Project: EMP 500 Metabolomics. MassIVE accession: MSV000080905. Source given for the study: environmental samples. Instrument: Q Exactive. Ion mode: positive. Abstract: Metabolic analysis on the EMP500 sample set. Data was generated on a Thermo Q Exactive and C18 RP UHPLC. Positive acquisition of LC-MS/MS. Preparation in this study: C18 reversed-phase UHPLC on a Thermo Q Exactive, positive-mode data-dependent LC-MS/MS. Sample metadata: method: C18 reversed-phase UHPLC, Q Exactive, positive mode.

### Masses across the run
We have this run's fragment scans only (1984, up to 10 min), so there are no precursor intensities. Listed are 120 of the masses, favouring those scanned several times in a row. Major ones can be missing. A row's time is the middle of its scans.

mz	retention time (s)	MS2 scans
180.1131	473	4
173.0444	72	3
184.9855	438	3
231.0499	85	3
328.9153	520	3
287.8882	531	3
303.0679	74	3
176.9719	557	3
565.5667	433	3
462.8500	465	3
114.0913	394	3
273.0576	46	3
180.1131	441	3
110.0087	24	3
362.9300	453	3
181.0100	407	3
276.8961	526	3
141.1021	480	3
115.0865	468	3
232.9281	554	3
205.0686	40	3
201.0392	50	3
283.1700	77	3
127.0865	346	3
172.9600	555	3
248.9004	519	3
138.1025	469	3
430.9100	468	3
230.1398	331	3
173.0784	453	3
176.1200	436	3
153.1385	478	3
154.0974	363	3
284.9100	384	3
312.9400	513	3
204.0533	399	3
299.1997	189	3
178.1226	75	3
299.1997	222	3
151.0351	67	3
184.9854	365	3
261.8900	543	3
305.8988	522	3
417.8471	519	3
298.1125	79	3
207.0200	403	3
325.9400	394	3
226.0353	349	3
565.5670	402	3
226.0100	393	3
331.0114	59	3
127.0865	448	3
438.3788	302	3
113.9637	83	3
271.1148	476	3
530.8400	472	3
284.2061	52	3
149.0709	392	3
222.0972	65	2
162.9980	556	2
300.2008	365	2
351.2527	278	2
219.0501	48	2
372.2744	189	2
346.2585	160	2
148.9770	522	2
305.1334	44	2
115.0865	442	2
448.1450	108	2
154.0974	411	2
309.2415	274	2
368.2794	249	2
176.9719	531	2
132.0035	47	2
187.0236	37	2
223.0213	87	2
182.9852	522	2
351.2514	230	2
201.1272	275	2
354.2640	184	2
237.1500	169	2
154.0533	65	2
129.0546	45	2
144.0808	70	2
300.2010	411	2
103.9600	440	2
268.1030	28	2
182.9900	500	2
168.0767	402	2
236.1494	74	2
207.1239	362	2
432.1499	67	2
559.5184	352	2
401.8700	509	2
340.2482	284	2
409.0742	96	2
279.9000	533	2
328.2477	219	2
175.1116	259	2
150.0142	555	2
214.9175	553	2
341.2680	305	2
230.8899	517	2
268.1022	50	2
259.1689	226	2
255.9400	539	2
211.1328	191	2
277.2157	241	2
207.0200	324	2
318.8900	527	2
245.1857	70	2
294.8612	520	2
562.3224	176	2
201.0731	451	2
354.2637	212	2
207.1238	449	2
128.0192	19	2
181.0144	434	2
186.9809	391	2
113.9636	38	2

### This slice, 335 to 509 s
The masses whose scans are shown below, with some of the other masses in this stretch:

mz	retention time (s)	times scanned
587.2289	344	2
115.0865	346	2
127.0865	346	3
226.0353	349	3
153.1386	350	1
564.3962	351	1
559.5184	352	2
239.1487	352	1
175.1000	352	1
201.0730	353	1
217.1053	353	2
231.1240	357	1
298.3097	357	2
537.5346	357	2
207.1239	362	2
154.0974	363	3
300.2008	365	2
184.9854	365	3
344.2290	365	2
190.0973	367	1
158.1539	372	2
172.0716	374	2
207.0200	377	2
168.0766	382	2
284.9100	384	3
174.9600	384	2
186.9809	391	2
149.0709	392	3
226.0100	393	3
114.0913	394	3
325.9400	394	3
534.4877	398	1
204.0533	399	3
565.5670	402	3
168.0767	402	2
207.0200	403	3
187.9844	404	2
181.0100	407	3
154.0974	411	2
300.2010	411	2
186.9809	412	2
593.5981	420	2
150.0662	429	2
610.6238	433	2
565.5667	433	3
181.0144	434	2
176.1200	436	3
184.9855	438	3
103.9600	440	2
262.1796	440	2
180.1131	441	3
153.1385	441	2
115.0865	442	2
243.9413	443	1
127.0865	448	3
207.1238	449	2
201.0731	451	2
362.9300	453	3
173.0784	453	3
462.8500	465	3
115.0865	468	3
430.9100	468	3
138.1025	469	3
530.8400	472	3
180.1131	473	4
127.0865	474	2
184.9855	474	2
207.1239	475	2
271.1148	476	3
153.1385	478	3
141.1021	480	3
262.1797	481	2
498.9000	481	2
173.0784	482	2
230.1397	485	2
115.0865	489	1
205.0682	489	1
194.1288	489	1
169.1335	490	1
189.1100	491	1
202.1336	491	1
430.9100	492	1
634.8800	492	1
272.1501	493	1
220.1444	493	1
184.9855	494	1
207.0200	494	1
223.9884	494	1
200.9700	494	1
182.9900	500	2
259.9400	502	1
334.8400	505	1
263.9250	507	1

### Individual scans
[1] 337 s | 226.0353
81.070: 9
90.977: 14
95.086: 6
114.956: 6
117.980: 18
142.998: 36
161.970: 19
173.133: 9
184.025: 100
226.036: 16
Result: Likely inorganic or metal-containing ion. This scan alone may not settle the call.

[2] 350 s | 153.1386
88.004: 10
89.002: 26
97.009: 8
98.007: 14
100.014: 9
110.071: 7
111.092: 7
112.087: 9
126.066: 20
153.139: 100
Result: Tentative composition C9H17N2+. This scan alone may not settle the call.

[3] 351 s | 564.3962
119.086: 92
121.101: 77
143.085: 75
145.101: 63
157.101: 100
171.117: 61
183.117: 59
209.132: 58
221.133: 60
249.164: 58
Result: Small ions: 171.117 C13H15+, 157.101 C12H13+, 145.101 C11H13+, 143.085 C11H11+, 121.101 C9H13+, 119.086 C9H11+. Formula: undetermined. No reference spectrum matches.

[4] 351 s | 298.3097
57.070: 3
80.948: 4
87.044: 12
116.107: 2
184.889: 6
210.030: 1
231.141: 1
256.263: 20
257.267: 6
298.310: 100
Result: Ion formula C19H40NO+; adduct and structure open. This scan alone may not settle the call.

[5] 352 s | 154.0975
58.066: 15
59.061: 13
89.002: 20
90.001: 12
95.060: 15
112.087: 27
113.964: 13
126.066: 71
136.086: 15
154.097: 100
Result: C7H12N3O+; most likely C7H11N3O as [M+H]+. No structure assigned.
Annotated peaks: m/z 154.097 precursor; m/z 136.086 C7H10N3+; m/z 126.066 C5H8N3O+; m/z 112.087 C5H10N3+; m/z 95.060 C5H7N2+; m/z 59.061 C2H7N2+; m/z 58.066 C3H8N+
Candidates for C7H11N3O [M+H]+, with the chance of each: N-Acetylhistamine, CC(=O)NCCc1c[nH]cn1: 23%; something else: 77%

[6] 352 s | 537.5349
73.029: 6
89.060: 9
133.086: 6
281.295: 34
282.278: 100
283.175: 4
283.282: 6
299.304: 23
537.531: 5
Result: [M+H]+ of C34H68N2O2; a weak lead is N-[2-(hexadecanoylamino)ethyl]hexadecanamide, CCCCCCCCCCCCCCCC(=O)NCCNC(=O)CCCCCCCCCCCCCCC or something close to it. Likely class: Fatty Acyls.
Annotated peaks: m/z 537.531 precursor; m/z 299.304 C18H39N2O+; m/z 282.278 C18H36NO+; m/z 281.295 C18H37N2+; m/z 73.029 C3H5O2+

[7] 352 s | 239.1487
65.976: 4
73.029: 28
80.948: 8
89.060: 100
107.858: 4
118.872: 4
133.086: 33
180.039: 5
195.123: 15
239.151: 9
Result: Likely pentaethylene glycol, OCCOCCOCCOCCOCCO (C10H22O6, [M+H]+). Likely class: Organooxygen compounds.
Annotated peaks: m/z 239.151 precursor; m/z 195.123 C8H19O5+; m/z 133.086 C6H13O3+ (*CCOCCOCCO); m/z 89.060 C4H9O2+ (*CCOCCO); m/z 73.029 C3H5O2+
Candidates for C10H22O6 [M+H]+, with the chance of each: pentaethylene glycol, OCCOCCOCCOCCOCCO: 86%; something else: 14%

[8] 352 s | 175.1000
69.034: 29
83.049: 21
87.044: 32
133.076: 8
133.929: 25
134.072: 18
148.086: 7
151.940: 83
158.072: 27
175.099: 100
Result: Formula: undetermined. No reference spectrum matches.

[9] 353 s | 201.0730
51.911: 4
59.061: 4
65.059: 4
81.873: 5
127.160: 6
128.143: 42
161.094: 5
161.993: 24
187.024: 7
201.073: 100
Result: Likely inorganic or metal-containing ion. This scan alone may not settle the call.

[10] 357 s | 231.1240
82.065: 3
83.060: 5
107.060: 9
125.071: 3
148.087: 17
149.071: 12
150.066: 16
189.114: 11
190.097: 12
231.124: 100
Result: Ion formula C12H15N4O+; adduct and structure open.
Annotated peaks: m/z 231.124 precursor; m/z 190.097 C10H12N3O+; m/z 189.114 C10H13N4+; m/z 150.066 C7H8N3O+; m/z 149.071 C8H9N2O+; m/z 148.087 C8H10N3+; m/z 125.071 C6H9N2O+; m/z 107.060 C6H7N2+; m/z 83.060 C4H7N2+; m/z 82.065 C5H8N+

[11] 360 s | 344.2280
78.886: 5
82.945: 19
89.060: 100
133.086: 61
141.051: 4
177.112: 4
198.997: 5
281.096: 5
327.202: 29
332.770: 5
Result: [M+NH4]+ of C14H30O8: heptaethylene glycol, OCCOCCOCCOCCOCCOCCOCCO.
Annotated peaks: m/z 327.202 C14H31O8+; m/z 177.112 C8H17O4+ (*CCOCCOCCOCCO); m/z 133.086 C6H13O3+ (*CCOCCOCCO); m/z 89.060 C4H9O2+ (*CCOCCO)
Candidates for C14H30O8 [M+NH4]+, with the chance of each: heptaethylene glycol, OCCOCCOCCOCCOCCOCCOCCO: 93%; something else: 7%

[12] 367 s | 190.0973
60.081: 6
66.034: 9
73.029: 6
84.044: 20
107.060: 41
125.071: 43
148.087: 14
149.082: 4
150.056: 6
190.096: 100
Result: Ion formula C10H12N3O+; adduct and structure open.
Annotated peaks: m/z 190.096 precursor; m/z 148.087 C8H10N3+; m/z 125.071 C6H9N2O+; m/z 107.060 C6H7N2+; m/z 84.044 C4H6NO+; m/z 66.034 C4H4N+

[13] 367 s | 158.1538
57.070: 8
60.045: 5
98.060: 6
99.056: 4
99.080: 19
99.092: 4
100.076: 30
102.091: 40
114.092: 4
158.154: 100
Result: C9H20NO+; most likely C9H19NO as [M+H]+. No structure assigned.
Annotated peaks: m/z 158.154 precursor; m/z 114.092 C6H12NO+; m/z 102.091 C5H12NO+; m/z 100.076 C5H10NO+; m/z 99.080 C6H11O+; m/z 60.045 C2H6NO+; m/z 57.070 C4H9+
Candidates for C9H19NO [M+H]+, with the chance of each: N,N-dibutylformamide, CCCCN(C=O)CCCC: 8%; N-heptylacetamide, CCCCCCCNC(C)=O: 5%; 3-methyl-N-propylpentanamide, CCCNC(=O)CC(C)CC: 5%; something else: 82%

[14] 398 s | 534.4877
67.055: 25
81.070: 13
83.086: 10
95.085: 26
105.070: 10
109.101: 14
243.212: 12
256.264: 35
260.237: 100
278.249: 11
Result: A weak lead: Cer 34:3;O2, C34H63NO3, [M+H]+.
Annotated peaks: m/z 278.249 C18H32NO+; m/z 260.237 C18H30N+; m/z 256.264 C16H34NO+; m/z 243.212 C18H27+; m/z 109.101 C8H13+; m/z 105.070 C8H9+; m/z 95.085 C7H11+; m/z 83.086 C6H11+; m/z 81.070 C6H9+; m/z 67.055 C5H7+

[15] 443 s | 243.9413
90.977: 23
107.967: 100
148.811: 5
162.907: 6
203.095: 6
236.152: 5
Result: Likely inorganic or metal-containing ion.

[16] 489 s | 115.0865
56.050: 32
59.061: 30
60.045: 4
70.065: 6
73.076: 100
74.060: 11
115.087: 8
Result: C5H11N2O+; most likely C5H10N2O as [M+H]+. No structure assigned.
Annotated peaks: m/z 115.087 precursor; m/z 74.060 C3H8NO+; m/z 73.076 C3H9N2+; m/z 70.065 C4H8N+; m/z 59.061 C2H7N2+; m/z 56.050 C3H6N+
Candidates for C5H10N2O [M+H]+, with the chance of each: N-(1-aminopropylidene)acetamide, CCC(N)=NC(C)=O: 10%; N-ethanimidoyl-N-methylacetamide, CC(=N)N(C)C(C)=O: 5%; something else: 85%

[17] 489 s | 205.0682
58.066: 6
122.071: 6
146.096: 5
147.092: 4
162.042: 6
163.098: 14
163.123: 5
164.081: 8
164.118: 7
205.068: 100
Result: Small ions: 122.071 C6H8N3+. Formula: undetermined. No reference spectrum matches.

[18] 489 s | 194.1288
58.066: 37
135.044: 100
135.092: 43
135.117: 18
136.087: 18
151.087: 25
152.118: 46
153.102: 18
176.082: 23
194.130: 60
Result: C10H16N3O+; most likely C10H15N3O as [M+H]+. No structure assigned. This scan alone may not settle the call.
Annotated peaks: m/z 194.130 precursor; m/z 153.102 C8H13N2O+; m/z 152.118 C8H14N3+; m/z 151.087 C8H11N2O+; m/z 136.087 C7H10N3+; m/z 135.092 C8H11N2+; m/z 58.066 C3H8N+

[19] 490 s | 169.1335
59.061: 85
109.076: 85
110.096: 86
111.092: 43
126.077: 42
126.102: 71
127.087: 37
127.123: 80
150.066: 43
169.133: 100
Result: C9H17N2O+; most likely C9H16N2O as [M+H]+. No structure assigned.
Annotated peaks: m/z 169.133 precursor; m/z 127.123 C7H15N2+; m/z 127.087 C6H11N2O+; m/z 111.092 C6H11N2+; m/z 110.096 C7H12N+; m/z 109.076 C6H9N2+; m/z 59.061 C2H7N2+

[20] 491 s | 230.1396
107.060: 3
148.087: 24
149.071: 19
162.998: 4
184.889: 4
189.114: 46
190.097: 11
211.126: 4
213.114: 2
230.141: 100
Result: Tentative composition C12H16N5+.
Annotated peaks: m/z 230.141 precursor; m/z 213.114 C12H13N4+; m/z 189.114 C10H13N4+; m/z 148.087 C8H10N3+; m/z 107.060 C6H7N2+

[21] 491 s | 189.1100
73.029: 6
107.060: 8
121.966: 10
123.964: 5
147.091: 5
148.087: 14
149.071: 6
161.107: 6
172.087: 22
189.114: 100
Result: Small ions: 107.060 C6H7N2+. Formula: undetermined. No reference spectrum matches.

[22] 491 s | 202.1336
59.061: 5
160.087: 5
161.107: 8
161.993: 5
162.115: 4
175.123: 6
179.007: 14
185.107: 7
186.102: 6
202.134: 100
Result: Tentative composition C12H16N3+. This scan alone may not settle the call.
Annotated peaks: m/z 202.134 precursor; m/z 186.102 C11H12N3+; m/z 185.107 C12H13N2+; m/z 175.123 C11H15N2+; m/z 162.115 C10H14N2+•; m/z 161.107 C10H13N2+; m/z 160.087 C9H10N3+; m/z 59.061 C2H7N2+

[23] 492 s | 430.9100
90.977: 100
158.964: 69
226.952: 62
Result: Likely salt cluster ion.

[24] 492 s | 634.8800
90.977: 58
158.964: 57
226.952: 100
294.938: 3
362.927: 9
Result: Likely salt cluster ion.

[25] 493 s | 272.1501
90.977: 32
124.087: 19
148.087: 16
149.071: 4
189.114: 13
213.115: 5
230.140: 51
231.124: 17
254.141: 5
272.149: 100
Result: Tentative composition C14H18N5O+.
Annotated peaks: m/z 272.149 precursor; m/z 254.141 C14H16N5+; m/z 231.124 C12H15N4O+; m/z 230.140 C12H16N5+; m/z 189.114 C10H13N4+; m/z 149.071 C8H9N2O+; m/z 148.087 C8H10N3+; m/z 124.087 C6H10N3+

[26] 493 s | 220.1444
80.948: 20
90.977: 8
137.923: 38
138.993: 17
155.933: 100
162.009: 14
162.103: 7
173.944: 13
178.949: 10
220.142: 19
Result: Tentative composition C12H18N3O+. This ion alone may not settle the call. Some main peaks are unassigned, so the spectrum may be mixed.

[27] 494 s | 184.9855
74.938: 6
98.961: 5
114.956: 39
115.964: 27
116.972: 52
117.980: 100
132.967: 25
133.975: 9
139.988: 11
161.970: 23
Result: Likely inorganic or metal-containing ion.

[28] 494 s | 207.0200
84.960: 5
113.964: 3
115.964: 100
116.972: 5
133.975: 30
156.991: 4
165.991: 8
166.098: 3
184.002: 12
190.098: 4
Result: Likely inorganic or metal-containing ion. This scan alone may not settle the call.

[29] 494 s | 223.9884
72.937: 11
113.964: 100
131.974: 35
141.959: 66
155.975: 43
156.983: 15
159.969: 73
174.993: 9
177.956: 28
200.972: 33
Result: Likely inorganic or metal-containing ion.

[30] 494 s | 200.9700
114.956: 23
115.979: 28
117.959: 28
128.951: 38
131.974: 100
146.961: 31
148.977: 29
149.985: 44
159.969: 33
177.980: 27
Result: Likely inorganic or metal-containing ion.

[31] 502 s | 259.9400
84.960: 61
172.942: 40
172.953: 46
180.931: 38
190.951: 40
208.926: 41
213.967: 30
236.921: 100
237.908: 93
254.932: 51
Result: Likely inorganic or metal-containing ion.

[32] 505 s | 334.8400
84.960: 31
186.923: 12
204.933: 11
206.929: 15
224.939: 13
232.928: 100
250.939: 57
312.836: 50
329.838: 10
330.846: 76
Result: Likely inorganic or metal-containing ion.

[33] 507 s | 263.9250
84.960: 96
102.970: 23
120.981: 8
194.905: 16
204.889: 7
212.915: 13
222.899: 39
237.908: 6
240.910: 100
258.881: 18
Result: Likely inorganic or metal-containing ion.

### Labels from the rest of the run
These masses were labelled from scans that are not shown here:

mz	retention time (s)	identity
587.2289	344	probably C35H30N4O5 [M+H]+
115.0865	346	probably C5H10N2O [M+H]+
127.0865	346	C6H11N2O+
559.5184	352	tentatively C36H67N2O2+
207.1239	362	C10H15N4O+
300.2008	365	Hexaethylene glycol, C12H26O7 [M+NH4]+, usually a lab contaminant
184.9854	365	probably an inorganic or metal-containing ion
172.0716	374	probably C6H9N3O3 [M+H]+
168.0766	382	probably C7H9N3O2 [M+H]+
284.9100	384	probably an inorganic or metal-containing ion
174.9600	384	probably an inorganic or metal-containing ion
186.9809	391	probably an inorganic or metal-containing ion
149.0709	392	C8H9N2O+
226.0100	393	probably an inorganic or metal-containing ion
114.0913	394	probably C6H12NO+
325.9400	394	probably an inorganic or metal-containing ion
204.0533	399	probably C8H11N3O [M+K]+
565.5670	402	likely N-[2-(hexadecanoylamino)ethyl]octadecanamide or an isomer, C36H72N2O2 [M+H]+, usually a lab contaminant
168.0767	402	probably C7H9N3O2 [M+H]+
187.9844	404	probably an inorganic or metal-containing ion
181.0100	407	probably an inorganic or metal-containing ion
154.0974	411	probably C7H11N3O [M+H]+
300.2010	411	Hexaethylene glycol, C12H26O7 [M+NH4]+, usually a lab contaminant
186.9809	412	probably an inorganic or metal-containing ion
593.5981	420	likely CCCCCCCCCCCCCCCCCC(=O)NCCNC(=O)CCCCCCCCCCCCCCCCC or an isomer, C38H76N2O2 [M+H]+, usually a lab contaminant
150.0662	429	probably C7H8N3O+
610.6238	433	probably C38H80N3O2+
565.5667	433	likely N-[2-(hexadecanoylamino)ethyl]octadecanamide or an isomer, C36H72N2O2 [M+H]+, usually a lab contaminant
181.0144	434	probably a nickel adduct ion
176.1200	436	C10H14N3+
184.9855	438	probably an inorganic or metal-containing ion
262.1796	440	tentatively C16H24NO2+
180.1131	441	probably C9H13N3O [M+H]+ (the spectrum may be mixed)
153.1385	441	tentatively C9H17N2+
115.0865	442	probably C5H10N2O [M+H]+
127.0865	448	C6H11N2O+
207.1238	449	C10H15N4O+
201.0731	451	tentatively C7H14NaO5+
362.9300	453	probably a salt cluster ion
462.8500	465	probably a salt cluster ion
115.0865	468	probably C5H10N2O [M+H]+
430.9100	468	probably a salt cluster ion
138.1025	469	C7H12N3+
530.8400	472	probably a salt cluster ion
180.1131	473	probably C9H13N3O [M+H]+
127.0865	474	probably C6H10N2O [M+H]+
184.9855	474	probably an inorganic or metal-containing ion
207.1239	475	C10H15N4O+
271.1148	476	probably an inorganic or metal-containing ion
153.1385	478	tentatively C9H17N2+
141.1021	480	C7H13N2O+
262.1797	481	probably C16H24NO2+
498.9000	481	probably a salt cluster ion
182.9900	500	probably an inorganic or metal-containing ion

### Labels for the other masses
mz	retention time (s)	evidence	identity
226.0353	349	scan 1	probably an inorganic or metal-containing ion
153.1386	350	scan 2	tentatively C9H17N2+
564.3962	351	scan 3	no label
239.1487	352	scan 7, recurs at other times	likely pentaethylene glycol, C10H22O6 [M+H]+, usually a lab contaminant (perhaps background, or a peak's tail)
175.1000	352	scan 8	no label
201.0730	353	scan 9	probably an inorganic or metal-containing ion
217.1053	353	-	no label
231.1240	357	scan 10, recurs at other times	C12H15N4O+ (perhaps background, or a peak's tail)
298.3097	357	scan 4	probably C19H40NO+
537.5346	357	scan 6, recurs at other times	tentatively N-[2-(hexadecanoylamino)ethyl]hexadecanamide or an isomer, C34H68N2O2 [M+H]+, usually a lab contaminant (perhaps background, or a peak's tail)
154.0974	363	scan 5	probably C7H11N3O [M+H]+
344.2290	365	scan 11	heptaethylene glycol, C14H30O8 [M+NH4]+, usually a lab contaminant
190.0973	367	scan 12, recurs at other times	C10H12N3O+ (perhaps background, or a peak's tail)
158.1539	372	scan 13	probably C9H19NO [M+H]+
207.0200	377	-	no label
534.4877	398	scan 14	tentatively Cer 34:3;O2, C34H63NO3 [M+H]+
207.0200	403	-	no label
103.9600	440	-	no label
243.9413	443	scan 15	probably an inorganic or metal-containing ion
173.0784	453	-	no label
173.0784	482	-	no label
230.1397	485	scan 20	tentatively C12H16N5+
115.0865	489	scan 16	probably C5H10N2O [M+H]+
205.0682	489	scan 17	no label
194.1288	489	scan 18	probably C10H15N3O [M+H]+
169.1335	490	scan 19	probably C9H16N2O [M+H]+
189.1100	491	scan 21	no label
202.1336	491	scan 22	tentatively C12H16N3+
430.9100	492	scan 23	probably a salt cluster ion
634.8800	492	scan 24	probably a salt cluster ion
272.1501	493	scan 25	tentatively C14H18N5O+
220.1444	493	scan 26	tentatively C12H18N3O+ (the spectrum may be mixed)
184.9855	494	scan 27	probably an inorganic or metal-containing ion
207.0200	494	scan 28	probably an inorganic or metal-containing ion
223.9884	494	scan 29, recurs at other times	probably an inorganic or metal-containing ion (perhaps background, or a peak's tail)
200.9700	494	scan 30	probably an inorganic or metal-containing ion
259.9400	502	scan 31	probably an inorganic or metal-containing ion
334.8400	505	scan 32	probably an inorganic or metal-containing ion
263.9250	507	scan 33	probably an inorganic or metal-containing ion